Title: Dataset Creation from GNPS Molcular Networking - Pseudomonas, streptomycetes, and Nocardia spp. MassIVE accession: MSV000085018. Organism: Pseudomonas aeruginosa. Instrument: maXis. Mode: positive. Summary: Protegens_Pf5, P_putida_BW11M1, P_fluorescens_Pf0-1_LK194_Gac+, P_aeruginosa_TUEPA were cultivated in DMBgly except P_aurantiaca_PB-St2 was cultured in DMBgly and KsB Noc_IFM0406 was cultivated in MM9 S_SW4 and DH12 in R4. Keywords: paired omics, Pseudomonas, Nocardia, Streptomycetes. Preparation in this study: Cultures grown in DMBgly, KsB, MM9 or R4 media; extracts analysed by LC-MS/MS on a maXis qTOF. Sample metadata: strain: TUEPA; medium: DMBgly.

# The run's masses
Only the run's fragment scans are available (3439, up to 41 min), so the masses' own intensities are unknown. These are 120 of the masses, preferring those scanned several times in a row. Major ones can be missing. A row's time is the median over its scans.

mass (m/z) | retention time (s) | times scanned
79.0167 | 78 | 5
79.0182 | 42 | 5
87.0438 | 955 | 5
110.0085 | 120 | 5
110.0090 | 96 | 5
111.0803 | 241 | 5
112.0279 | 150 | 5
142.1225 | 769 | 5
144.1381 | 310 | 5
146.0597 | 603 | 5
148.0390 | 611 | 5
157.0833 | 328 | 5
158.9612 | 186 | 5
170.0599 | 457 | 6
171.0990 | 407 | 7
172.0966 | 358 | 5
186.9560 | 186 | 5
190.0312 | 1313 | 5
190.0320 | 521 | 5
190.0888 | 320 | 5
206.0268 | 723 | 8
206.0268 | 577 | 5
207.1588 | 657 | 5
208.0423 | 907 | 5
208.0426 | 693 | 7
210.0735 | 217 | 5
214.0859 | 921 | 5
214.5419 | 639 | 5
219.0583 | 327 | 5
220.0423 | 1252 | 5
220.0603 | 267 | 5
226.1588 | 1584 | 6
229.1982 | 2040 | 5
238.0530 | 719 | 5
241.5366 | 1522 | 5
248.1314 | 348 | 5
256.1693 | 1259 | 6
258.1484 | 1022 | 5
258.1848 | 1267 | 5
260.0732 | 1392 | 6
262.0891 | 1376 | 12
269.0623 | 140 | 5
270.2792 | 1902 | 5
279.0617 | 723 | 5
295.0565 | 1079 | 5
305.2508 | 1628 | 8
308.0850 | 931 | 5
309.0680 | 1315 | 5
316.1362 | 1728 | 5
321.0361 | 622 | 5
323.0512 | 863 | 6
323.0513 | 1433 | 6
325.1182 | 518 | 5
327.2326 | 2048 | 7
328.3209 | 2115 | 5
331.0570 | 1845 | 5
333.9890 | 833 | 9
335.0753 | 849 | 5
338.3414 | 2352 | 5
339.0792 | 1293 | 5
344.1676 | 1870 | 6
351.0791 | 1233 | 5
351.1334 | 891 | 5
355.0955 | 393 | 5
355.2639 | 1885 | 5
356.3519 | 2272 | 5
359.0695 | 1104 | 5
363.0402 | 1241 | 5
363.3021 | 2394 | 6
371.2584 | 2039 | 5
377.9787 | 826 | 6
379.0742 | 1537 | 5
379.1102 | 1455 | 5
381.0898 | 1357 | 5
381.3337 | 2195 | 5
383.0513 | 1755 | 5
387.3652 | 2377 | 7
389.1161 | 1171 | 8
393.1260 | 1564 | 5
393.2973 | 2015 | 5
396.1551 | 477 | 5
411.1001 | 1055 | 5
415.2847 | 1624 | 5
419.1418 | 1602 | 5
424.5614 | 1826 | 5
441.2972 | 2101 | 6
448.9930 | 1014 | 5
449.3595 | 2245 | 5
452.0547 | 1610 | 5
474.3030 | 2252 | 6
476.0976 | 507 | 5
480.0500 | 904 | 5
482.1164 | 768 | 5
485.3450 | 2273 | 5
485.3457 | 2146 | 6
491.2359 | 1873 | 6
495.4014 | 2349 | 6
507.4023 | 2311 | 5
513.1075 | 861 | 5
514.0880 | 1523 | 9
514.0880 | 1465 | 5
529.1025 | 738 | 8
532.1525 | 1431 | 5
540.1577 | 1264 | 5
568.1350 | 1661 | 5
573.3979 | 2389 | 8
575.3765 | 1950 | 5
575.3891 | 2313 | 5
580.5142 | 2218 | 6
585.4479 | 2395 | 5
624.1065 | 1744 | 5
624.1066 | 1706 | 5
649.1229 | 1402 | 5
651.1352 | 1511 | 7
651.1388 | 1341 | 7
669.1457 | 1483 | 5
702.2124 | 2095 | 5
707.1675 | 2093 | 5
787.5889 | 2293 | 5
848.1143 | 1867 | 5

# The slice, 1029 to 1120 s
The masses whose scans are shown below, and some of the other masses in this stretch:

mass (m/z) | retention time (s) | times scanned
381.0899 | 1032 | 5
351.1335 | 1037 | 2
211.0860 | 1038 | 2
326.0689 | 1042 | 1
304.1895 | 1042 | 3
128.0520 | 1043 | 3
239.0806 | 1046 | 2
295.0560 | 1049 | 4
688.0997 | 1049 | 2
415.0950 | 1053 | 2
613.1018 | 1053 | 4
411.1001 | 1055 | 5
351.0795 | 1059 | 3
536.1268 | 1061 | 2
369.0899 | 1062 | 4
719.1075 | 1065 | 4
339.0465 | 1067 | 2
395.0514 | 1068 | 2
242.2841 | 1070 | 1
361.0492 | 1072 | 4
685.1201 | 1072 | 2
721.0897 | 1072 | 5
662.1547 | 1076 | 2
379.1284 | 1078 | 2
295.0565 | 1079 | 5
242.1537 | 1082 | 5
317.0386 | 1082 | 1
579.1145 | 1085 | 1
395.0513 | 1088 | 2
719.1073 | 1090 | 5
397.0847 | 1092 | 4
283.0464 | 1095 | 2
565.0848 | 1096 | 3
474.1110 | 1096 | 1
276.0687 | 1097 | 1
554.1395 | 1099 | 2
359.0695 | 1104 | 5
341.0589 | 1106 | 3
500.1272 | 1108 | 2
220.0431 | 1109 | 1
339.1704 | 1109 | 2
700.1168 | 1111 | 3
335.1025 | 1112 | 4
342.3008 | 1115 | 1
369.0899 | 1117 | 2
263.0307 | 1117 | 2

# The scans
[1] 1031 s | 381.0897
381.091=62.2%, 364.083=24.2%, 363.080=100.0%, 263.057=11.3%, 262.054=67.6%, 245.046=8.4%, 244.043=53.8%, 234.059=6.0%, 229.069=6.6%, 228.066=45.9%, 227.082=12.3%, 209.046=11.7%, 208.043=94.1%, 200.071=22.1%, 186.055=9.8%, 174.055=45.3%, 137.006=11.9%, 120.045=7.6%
Likely formula C20H16N2O4S ([M+H]+, ion C20H17N2O4S+).
Peak assignments: m/z 381.091 C20H17N2O4S+ (precursor); m/z 363.080 C20H15N2O3S+ (loss of H2O); m/z 262.054 C13H12NO3S+; m/z 244.043 C13H10NO2S+; m/z 234.059 C12H12NO2S+; m/z 228.066 C13H10NO3+; m/z 227.082 C13H11N2O2+; m/z 208.043 C10H10NO2S+; m/z 200.071 C12H10NO2+; m/z 186.055 C11H8NO2+; m/z 174.055 C10H8NO2+; m/z 137.006 C7H5OS+; m/z 120.045 C7H6NO+

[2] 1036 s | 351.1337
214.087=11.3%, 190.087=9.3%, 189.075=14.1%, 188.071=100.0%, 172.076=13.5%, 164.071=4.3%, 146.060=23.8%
Likely formula C20H18N2O4 ([M+H]+, ion C20H19N2O4+).
Peak assignments: m/z 214.087 C13H12NO2+; m/z 190.087 C11H12NO2+; m/z 188.071 C11H10NO2+; m/z 172.076 C11H10NO+; m/z 164.071 C9H10NO2+; m/z 146.060 C9H8NO+

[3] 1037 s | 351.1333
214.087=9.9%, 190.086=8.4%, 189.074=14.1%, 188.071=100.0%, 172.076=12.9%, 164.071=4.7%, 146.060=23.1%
Likely formula C20H18N2O4 ([M+H]+, ion C20H19N2O4+).
Peak assignments: m/z 214.087 C13H12NO2+; m/z 190.086 C11H12NO2+; m/z 188.071 C11H10NO2+; m/z 172.076 C11H10NO+; m/z 164.071 C9H10NO2+; m/z 146.060 C9H8NO+

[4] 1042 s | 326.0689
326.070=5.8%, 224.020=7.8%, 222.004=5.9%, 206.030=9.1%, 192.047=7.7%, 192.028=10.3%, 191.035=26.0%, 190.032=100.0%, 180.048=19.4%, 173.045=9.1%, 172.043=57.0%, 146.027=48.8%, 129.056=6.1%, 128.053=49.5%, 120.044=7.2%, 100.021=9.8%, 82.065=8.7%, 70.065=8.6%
Fragments with one fitting formula: 82.065 C5H8N+, 70.065 C4H8N+.

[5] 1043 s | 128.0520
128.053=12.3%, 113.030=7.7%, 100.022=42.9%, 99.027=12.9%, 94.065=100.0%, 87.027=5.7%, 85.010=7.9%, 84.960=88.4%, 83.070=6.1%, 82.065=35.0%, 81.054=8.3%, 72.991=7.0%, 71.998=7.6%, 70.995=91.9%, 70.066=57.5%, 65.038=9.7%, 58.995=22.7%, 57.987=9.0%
Tentative composition C6H10NS+. A better scan would help confirm this.
Ranked candidates for C6H9NS [M+H]+: 2,4,5-Trimethylthiazole, Cc1nc(C)c(C)s1 17%; 5-Ethyl-2-methylthiazole, CCc1cnc(C)s1 12%; not listed 71%
Peak assignments: m/z 128.053 C6H10NS+ (precursor); m/z 100.022 C4H6NS+ (loss of C2H4); m/z 99.027 C5H7S+ (loss of CH3N); m/z 94.065 C6H8N+ (loss of H2S); m/z 85.010 C4H5S+ (loss of C2H5N); m/z 82.065 C5H8N+ (loss of CH2S); m/z 70.995 C3H3S+ (loss of C3H7N); m/z 70.066 C4H8N+ (loss of C2H2S); m/z 65.038 C5H5+ (loss of CH5NS); m/z 58.995 C2H3S+ (loss of C4H7N)

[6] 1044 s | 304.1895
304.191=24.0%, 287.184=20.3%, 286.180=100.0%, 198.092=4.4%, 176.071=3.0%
The ion is C18H26NO3+.
Peak assignments: m/z 304.191 C18H26NO3+ (precursor); m/z 286.180 C18H24NO2+ (loss of H2O)

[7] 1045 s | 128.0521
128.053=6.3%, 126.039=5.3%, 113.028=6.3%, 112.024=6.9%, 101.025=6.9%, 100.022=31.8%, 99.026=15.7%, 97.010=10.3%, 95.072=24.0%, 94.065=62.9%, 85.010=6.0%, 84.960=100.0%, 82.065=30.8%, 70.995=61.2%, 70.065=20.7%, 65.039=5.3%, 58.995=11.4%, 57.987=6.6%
Tentative composition C6H10NS+. A better scan would help confirm this.
Ranked candidates for C6H9NS [M+H]+: 2,4,5-Trimethylthiazole, Cc1nc(C)c(C)s1 19%; 5-Ethyl-2-methylthiazole, CCc1cnc(C)s1 14%; 2-[[(1E)-buta-1,3-dienyl]amino]ethenethiol, C=CC=CNC=CS 3%; not listed 64%
Peak assignments: m/z 128.053 C6H10NS+ (precursor); m/z 100.022 C4H6NS+ (loss of C2H4); m/z 99.026 C5H7S+ (loss of CH3N); m/z 97.010 C5H5S+ (loss of CH5N); m/z 94.065 C6H8N+ (loss of H2S); m/z 85.010 C4H5S+ (loss of C2H5N); m/z 82.065 C5H8N+ (loss of CH2S); m/z 70.995 C3H3S+ (loss of C3H7N); m/z 70.065 C4H8N+ (loss of C2H2S); m/z 65.039 C5H5+ (loss of CH5NS); m/z 58.995 C2H3S+ (loss of C4H7N)

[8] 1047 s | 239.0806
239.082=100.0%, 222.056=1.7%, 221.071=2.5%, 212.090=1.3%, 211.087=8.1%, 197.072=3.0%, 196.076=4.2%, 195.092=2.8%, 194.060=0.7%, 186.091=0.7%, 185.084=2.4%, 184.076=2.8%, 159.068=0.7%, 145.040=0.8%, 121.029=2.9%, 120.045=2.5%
C14H10N2O2, [M+H]+: O=c1[nH]c(-c2ccccc2O)nc2ccccc12 or an isomer (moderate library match). (Organoheterocyclic compounds > Diazanaphthalenes).
Peak assignments: m/z 239.082 C14H11N2O2+ (precursor); m/z 222.056 C14H8NO2+ (loss of NH3); m/z 221.071 C14H9N2O+ (loss of H2O); m/z 211.087 C13H11N2O+ (loss of CO); m/z 197.072 C12H9N2O+ (loss of C2H2O); m/z 196.076 C13H10NO+ (loss of HNCO); m/z 195.092 C13H11N2+ (loss of CO2); m/z 194.060 C13H8NO+ (loss of CH3NO); m/z 184.076 C12H10NO+ (loss of C2HNO); m/z 145.040 C8H5N2O+ (loss of C6H6O); m/z 121.029 C7H5O2+; m/z 120.045 C7H6NO+

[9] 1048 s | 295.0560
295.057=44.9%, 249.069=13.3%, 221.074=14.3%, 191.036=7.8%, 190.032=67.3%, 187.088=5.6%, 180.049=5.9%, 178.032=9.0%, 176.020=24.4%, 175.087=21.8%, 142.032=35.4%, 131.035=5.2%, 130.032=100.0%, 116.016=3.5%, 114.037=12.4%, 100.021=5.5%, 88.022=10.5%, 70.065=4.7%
Likely formula C13H14N2O2S2 ([M+H]+, ion C13H15N2O2S2+).
Ranked candidates for C13H14N2O2S2 [M+H]+: CN1C(=O)CSC1C1CSC(c2ccccc2O)=N1 (in silico) 19%; not listed 81%
Peak assignments: m/z 295.057 C13H15N2O2S2+ (precursor); m/z 249.069 C12H13N2O2S+ (loss of CH2S); m/z 221.074 C11H13N2OS+ (loss of C2H2OS); m/z 187.088 C11H11N2O+; m/z 178.032 C9H8NOS+; m/z 176.020 C6H10NOS2+; m/z 175.087 C10H11N2O+; m/z 142.032 C6H8NOS+; m/z 130.032 C5H8NOS+; m/z 114.037 C5H8NS+; m/z 100.021 C4H6NS+; m/z 88.022 C3H6NS+; m/z 70.065 C4H8N+

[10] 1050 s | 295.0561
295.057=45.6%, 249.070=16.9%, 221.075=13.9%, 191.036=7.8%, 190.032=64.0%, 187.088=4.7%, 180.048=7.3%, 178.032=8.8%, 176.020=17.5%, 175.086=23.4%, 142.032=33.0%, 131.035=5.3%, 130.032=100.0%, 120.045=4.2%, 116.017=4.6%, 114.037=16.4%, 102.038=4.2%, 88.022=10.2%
Likely formula C13H14N2O2S2 ([M+H]+, ion C13H15N2O2S2+).
Ranked candidates for C13H14N2O2S2 [M+H]+: CN1C(=O)CSC1C1CSC(c2ccccc2O)=N1 (in silico) 19%; not listed 81%
Peak assignments: m/z 295.057 C13H15N2O2S2+ (precursor); m/z 249.070 C12H13N2O2S+ (loss of CH2S); m/z 221.075 C11H13N2OS+ (loss of C2H2OS); m/z 180.048 C9H10NOS+; m/z 178.032 C9H8NOS+; m/z 176.020 C6H10NOS2+; m/z 175.086 C10H11N2O+; m/z 142.032 C6H8NOS+; m/z 130.032 C5H8NOS+; m/z 120.045 C7H6NO+; m/z 116.017 C4H6NOS+; m/z 114.037 C5H8NS+; m/z 102.038 C4H8NS+; m/z 88.022 C3H6NS+

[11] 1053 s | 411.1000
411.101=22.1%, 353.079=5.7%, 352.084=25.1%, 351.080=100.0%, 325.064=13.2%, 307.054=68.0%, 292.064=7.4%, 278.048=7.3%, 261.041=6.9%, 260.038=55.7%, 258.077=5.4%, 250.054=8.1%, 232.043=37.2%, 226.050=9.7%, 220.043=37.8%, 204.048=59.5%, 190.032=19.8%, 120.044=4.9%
Likely formula C21H18N2O5S ([M+H]+, ion C21H19N2O5S+).
Peak assignments: m/z 411.101 C21H19N2O5S+ (precursor); m/z 351.080 C19H15N2O3S+ (loss of C2H4O2); m/z 325.064 C17H13N2O3S+ (loss of C4H6O2); m/z 307.054 C17H11N2O2S+; m/z 292.064 C14H14NO4S+; m/z 278.048 C13H12NO4S+; m/z 260.038 C13H10NO3S+; m/z 258.077 C14H12NO4+; m/z 250.054 C12H12NO3S+; m/z 232.043 C12H10NO2S+; m/z 226.050 C13H8NO3+; m/z 220.043 C11H10NO2S+; m/z 204.048 C11H10NOS+; m/z 120.044 C7H6NO+

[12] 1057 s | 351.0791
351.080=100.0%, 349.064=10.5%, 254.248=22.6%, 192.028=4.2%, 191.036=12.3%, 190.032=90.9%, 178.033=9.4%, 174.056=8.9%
Likely formula C19H14N2O3S ([M+H]+, ion C19H15N2O3S+).
Peak assignments: m/z 351.080 C19H15N2O3S+ (precursor); m/z 178.033 C9H8NOS+; m/z 174.056 C10H8NO2+

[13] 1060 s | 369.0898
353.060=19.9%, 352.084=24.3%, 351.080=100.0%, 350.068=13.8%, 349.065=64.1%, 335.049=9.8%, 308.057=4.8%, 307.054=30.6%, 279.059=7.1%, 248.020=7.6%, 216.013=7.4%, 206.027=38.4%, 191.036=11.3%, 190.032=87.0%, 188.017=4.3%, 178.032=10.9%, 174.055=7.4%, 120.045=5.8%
Likely formula C19H16N2O4S ([M+H]+, ion C19H17N2O4S+).
Peak assignments: m/z 353.060 C18H13N2O4S+ (loss of CH4); m/z 351.080 C19H15N2O3S+ (loss of H2O); m/z 335.049 C18H11N2O3S+; m/z 307.054 C17H11N2O2S+ (loss of C2H6O2); m/z 279.059 C16H11N2OS+ (loss of C3H6O3); m/z 216.013 C11H6NO2S+; m/z 206.027 C10H8NO2S+; m/z 188.017 C10H6NOS+; m/z 178.032 C9H8NOS+; m/z 174.055 C10H8NO2+; m/z 120.045 C7H6NO+

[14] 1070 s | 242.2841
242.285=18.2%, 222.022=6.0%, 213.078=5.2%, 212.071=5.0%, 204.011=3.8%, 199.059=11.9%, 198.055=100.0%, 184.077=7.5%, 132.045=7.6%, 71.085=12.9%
Tentative composition C16H36N+. Some main peaks are unassigned, so the spectrum may be mixed.

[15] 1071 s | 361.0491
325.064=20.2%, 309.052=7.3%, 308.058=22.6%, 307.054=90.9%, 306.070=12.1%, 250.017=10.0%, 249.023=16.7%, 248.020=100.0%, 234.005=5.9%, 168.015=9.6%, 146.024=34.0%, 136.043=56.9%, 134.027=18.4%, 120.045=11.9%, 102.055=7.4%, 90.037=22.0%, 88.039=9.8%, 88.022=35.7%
Fragments with one fitting formula: 102.055 C4H8NO2+, 88.039 C3H6NO2+.

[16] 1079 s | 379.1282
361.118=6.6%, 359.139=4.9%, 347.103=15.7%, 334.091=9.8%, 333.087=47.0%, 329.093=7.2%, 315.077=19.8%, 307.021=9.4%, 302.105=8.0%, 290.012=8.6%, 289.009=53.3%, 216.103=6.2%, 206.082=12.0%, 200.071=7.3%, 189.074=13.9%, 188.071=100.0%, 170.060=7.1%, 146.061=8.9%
Likely formula C21H18N2O5 ([M+H]+, ion C21H19N2O5+).
Peak assignments: m/z 361.118 C21H17N2O4+ (loss of H2O); m/z 347.103 C20H15N2O4+ (loss of CH4O); m/z 333.087 C19H13N2O4+ (loss of C2H6O); m/z 329.093 C20H13N2O3+; m/z 315.077 C19H11N2O3+; m/z 216.103 C13H14NO2+; m/z 206.082 C11H12NO3+; m/z 200.071 C12H10NO2+; m/z 188.071 C11H10NO2+; m/z 170.060 C11H8NO+; m/z 146.061 C9H8NO+

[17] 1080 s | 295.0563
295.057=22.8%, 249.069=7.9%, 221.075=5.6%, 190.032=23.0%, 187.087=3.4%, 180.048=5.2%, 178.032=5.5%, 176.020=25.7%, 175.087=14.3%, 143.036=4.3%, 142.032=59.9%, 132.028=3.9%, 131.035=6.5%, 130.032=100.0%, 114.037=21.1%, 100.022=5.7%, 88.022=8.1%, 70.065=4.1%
Likely formula C13H14N2O2S2 ([M+H]+, ion C13H15N2O2S2+).
Ranked candidates for C13H14N2O2S2 [M+H]+: CN1C(=O)CSC1C1CSC(c2ccccc2O)=N1 (in silico) 19%; not listed 81%
Peak assignments: m/z 295.057 C13H15N2O2S2+ (precursor); m/z 249.069 C12H13N2O2S+ (loss of CH2S); m/z 221.075 C11H13N2OS+ (loss of C2H2OS); m/z 180.048 C9H10NOS+; m/z 178.032 C9H8NOS+; m/z 176.020 C6H10NOS2+; m/z 175.087 C10H11N2O+; m/z 142.032 C6H8NOS+; m/z 130.032 C5H8NOS+; m/z 114.037 C5H8NS+; m/z 100.022 C4H6NS+; m/z 88.022 C3H6NS+; m/z 70.065 C4H8N+

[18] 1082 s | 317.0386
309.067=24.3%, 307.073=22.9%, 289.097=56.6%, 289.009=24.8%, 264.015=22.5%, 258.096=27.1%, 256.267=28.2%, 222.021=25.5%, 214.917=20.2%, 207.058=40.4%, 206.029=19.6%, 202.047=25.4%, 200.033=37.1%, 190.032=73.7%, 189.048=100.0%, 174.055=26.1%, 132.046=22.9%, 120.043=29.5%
Elutes with scan 17, and the two masses fit one molecule, C13H14N2O2S2, as [M+H]+ there and [M+Na]+ here. So this ion is probably C13H14N2NaO2S2+.
Peak assignments: m/z 289.009 C11H10N2NaO2S2+ (loss of C2H4); m/z 264.015 C12H10NO2S2+ (loss of CH4NNa); m/z 207.058 C10H11N2OS+; m/z 200.033 C9H12OS2+•; m/z 189.048 C10H9N2S+

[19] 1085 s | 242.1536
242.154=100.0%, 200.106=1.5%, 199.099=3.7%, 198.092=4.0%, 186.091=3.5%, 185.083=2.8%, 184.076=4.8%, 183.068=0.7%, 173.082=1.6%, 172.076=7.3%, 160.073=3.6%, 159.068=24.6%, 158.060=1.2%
[M+H]+ of 2-(hept-2-en-1-yl)quinolin-4(1H)-one (C16H19NO); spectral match. c1cccc2[nH]c(CC=CCCCC)cc(=O)c12. Belongs to Organoheterocyclic compounds / Quinolines and derivatives.
Peak assignments: m/z 242.154 C16H20NO+ (precursor); m/z 200.106 C13H14NO+ (loss of C3H6); m/z 199.099 C13H13NO+•; m/z 198.092 C13H12NO+ (loss of C3H8); m/z 186.091 C12H12NO+ from *C=CCc1cc(=O)c2ccccc2[nH]1; m/z 185.083 C12H11NO+•; m/z 184.076 C12H10NO+ from *C=CCc1cc(=O)c2ccccc2[nH]1; m/z 172.076 C11H10NO+ (loss of C5H10); m/z 159.068 C10H9NO+•; m/z 158.060 C10H8NO+ from *Cc1cc(=O)c2ccccc2[nH]1

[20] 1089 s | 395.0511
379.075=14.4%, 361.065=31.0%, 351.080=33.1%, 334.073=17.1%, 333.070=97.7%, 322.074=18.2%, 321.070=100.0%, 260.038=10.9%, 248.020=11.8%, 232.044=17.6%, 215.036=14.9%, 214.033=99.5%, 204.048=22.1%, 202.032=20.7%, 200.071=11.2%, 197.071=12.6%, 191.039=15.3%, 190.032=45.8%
Likely formula C20H14N2O3S2 ([M+H]+, ion C20H15N2O3S2+).
Peak assignments: m/z 361.065 C20H13N2O3S+ (loss of H2S); m/z 351.080 C19H15N2O3S+ (loss of CS); m/z 333.070 C19H13N2O2S+ (loss of CH2OS); m/z 321.070 C18H13N2O2S+ (loss of C2H2OS); m/z 260.038 C13H10NO3S+; m/z 248.020 C12H10NOS2+; m/z 232.044 C12H10NO2S+; m/z 214.033 C12H8NOS+; m/z 204.048 C11H10NOS+; m/z 202.032 C11H8NOS+; m/z 200.071 C12H10NO2+; m/z 197.071 C12H9N2O+

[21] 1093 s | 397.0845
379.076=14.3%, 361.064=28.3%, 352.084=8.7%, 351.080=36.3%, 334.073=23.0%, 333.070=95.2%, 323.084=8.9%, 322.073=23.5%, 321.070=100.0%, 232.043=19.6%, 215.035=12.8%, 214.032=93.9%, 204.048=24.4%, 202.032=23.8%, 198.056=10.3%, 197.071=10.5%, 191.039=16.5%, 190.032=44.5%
Likely formula C20H16N2O5S ([M+H]+, ion C20H17N2O5S+).
Peak assignments: m/z 379.076 C20H15N2O4S+ (loss of H2O); m/z 361.064 C20H13N2O3S+ (loss of 2 H2O); m/z 351.080 C19H15N2O3S+ (loss of CH2O2); m/z 333.070 C19H13N2O2S+ (loss of CH2O2 + H2O); m/z 323.084 C18H15N2O2S+ (loss of C2H2O3); m/z 321.070 C18H13N2O2S+ (loss of C2H4O3); m/z 232.043 C12H10NO2S+; m/z 214.032 C12H8NOS+; m/z 204.048 C11H10NOS+; m/z 202.032 C11H8NOS+; m/z 198.056 C12H8NO2+; m/z 197.071 C12H9N2O+; m/z 191.039 C10H9NOS+•

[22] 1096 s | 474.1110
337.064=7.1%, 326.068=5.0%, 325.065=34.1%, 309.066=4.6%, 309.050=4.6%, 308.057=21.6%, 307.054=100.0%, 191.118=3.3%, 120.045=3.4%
Tentative formulas, best first: C25H20N3O5S+ 0.23.

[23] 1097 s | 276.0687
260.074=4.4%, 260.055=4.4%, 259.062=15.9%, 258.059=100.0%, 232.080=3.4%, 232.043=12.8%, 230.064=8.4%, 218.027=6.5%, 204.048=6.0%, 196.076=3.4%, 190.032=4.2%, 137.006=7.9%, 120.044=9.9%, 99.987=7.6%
Likely formula C14H13NO3S ([M+H]+, ion C14H14NO3S+).
Peak assignments: m/z 258.059 C14H12NO2S+ (loss of H2O); m/z 232.043 C12H10NO2S+ (loss of C2H4O); m/z 230.064 C13H12NOS+ (loss of CH2O2); m/z 218.027 C11H8NO2S+ (loss of C3H6O); m/z 204.048 C11H10NOS+ (loss of C3H4O2); m/z 137.006 C7H5OS+; m/z 120.044 C7H6NO+

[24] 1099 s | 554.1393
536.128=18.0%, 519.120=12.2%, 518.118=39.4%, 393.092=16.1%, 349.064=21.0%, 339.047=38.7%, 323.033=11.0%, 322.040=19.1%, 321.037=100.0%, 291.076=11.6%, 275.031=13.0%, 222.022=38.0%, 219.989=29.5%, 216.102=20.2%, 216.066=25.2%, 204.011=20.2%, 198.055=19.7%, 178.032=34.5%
Formula only (level 4): C19H20FN9O10, [M+H]+.
Peak assignments: m/z 536.128 C19H19FN9O9+ (loss of H2O); m/z 518.118 C19H17FN9O8+ (loss of 2 H2O); m/z 219.989 C6H3FNO7+; m/z 216.102 C13H14NO2+; m/z 198.055 C12H8NO2+

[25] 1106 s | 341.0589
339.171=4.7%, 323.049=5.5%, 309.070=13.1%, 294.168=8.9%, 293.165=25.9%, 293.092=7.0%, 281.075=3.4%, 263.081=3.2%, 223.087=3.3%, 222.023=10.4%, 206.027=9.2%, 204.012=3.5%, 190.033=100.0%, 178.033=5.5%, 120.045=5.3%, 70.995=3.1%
Tentative composition C17H13N2O4S+. This ion alone may not settle the call.
Peak assignments: m/z 323.049 C17H11N2O3S+ (loss of H2O); m/z 293.092 C17H13N2O3+ (loss of OS); m/z 222.023 C10H8NO3S+; m/z 206.027 C10H8NO2S+; m/z 178.033 C9H8NOS+; m/z 120.045 C7H6NO+

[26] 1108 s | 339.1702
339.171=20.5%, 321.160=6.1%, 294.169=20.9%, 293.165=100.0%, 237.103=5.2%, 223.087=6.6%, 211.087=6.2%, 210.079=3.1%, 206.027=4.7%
Likely formula C20H22N2O3 ([M+H]+, ion C20H23N2O3+).
Peak assignments: m/z 339.171 C20H23N2O3+ (precursor); m/z 321.160 C20H21N2O2+ (loss of H2O); m/z 293.165 C19H21N2O+ (loss of CH2O2); m/z 237.103 C15H13N2O+; m/z 223.087 C14H11N2O+; m/z 211.087 C13H11N2O+

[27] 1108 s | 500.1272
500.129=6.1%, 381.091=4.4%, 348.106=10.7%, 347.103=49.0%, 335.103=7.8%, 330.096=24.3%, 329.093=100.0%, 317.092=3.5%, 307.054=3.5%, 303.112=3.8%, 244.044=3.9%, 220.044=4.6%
Tentative formulas, best first: C27H22N3O5S+ 0.29.

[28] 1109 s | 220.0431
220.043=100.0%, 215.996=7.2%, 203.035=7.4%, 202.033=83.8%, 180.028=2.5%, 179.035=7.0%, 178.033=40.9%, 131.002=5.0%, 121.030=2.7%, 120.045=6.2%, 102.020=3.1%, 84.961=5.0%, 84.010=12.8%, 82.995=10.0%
Precursor loses H2O to 202.033, C2H2O to 178.033. Tentative formulas, best first: C11H10NO2S+ 0.27.

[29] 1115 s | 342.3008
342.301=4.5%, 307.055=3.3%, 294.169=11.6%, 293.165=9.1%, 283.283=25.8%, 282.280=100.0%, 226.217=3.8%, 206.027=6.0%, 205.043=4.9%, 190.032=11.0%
Tentative composition C20H40NO3+.
Peak assignments: m/z 342.301 C20H40NO3+ (precursor); m/z 282.280 C18H36NO+ (loss of C2H4O2)

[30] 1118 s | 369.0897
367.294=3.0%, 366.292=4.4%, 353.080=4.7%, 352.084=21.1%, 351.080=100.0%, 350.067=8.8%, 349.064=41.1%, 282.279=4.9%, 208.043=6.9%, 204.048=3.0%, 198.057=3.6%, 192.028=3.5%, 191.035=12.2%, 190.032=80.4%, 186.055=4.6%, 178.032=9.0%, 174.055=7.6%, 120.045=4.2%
Likely formula C19H16N2O4S ([M+H]+, ion C19H17N2O4S+).
Peak assignments: m/z 351.080 C19H15N2O3S+ (loss of H2O); m/z 208.043 C10H10NO2S+; m/z 186.055 C11H8NO2+; m/z 178.032 C9H8NOS+; m/z 174.055 C10H8NO2+; m/z 120.045 C7H6NO+

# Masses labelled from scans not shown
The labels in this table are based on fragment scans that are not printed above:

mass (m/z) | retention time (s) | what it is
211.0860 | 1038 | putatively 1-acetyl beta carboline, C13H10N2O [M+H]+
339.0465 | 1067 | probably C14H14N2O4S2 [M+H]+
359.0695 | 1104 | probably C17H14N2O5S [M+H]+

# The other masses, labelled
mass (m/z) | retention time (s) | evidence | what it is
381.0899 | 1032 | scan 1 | probably C20H16N2O4S [M+H]+
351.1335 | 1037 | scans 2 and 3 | probably C20H18N2O4 [M+H]+
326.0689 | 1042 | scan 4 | unknown
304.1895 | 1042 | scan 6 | C18H26NO3+
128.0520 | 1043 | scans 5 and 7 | tentatively C6H10NS+
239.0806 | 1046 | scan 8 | tentatively O=c1[nH]c(-c2ccccc2O)nc2ccccc12 or an isomer, C14H10N2O2 [M+H]+
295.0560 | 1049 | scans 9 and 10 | probably C13H14N2O2S2 [M+H]+
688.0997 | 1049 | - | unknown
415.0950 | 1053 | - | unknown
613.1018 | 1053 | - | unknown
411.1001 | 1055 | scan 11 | probably C21H18N2O5S [M+H]+
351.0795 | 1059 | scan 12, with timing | probably [M+H-H2O]+ of the molecule that gives 369.0899 (C19H16N2O4S)
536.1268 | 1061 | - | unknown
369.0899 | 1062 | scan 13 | probably C19H16N2O4S [M+H]+
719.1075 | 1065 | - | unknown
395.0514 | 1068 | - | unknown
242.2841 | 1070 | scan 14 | tentatively C16H36N+ (the spectrum may be mixed)
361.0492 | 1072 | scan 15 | unknown
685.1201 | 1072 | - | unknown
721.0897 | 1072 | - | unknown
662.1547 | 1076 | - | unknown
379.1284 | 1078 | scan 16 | probably C21H18N2O5 [M+H]+
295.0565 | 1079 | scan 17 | probably C13H14N2O2S2 [M+H]+
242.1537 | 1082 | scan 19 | putatively 2-(hept-2-en-1-yl)quinolin-4(1H)-one, C16H19NO [M+H]+
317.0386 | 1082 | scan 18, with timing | probably [M+Na]+ of the molecule that gives 295.0565 (C13H14N2O2S2)
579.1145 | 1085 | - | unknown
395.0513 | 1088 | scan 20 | probably C20H14N2O3S2 [M+H]+
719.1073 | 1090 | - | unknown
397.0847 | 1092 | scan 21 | probably C20H16N2O5S [M+H]+
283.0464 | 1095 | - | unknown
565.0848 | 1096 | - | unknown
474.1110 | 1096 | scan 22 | unknown
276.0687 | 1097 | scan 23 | probably C14H13NO3S [M+H]+
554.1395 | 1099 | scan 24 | probably C19H20FN9O10 [M+H]+
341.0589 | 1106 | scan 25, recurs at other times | tentatively C17H13N2O4S+ (perhaps background, or a peak's tail)
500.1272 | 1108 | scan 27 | unknown
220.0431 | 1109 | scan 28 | unknown
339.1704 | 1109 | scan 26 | probably C20H22N2O3 [M+H]+
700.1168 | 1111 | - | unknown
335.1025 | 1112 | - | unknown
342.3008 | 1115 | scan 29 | tentatively C20H40NO3+
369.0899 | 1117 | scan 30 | probably C19H16N2O4S [M+H]+
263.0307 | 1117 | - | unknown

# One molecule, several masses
- At 1062 s, 2 masses probably come from one molecule, C19H16N2O4S: 369.0899 [M+H]+ and 351.0795 [M+H-H2O]+.
- At 1079 s, 2 masses probably come from one molecule, C13H14N2O2S2: 295.0565 [M+H]+ and 317.0386 [M+Na]+.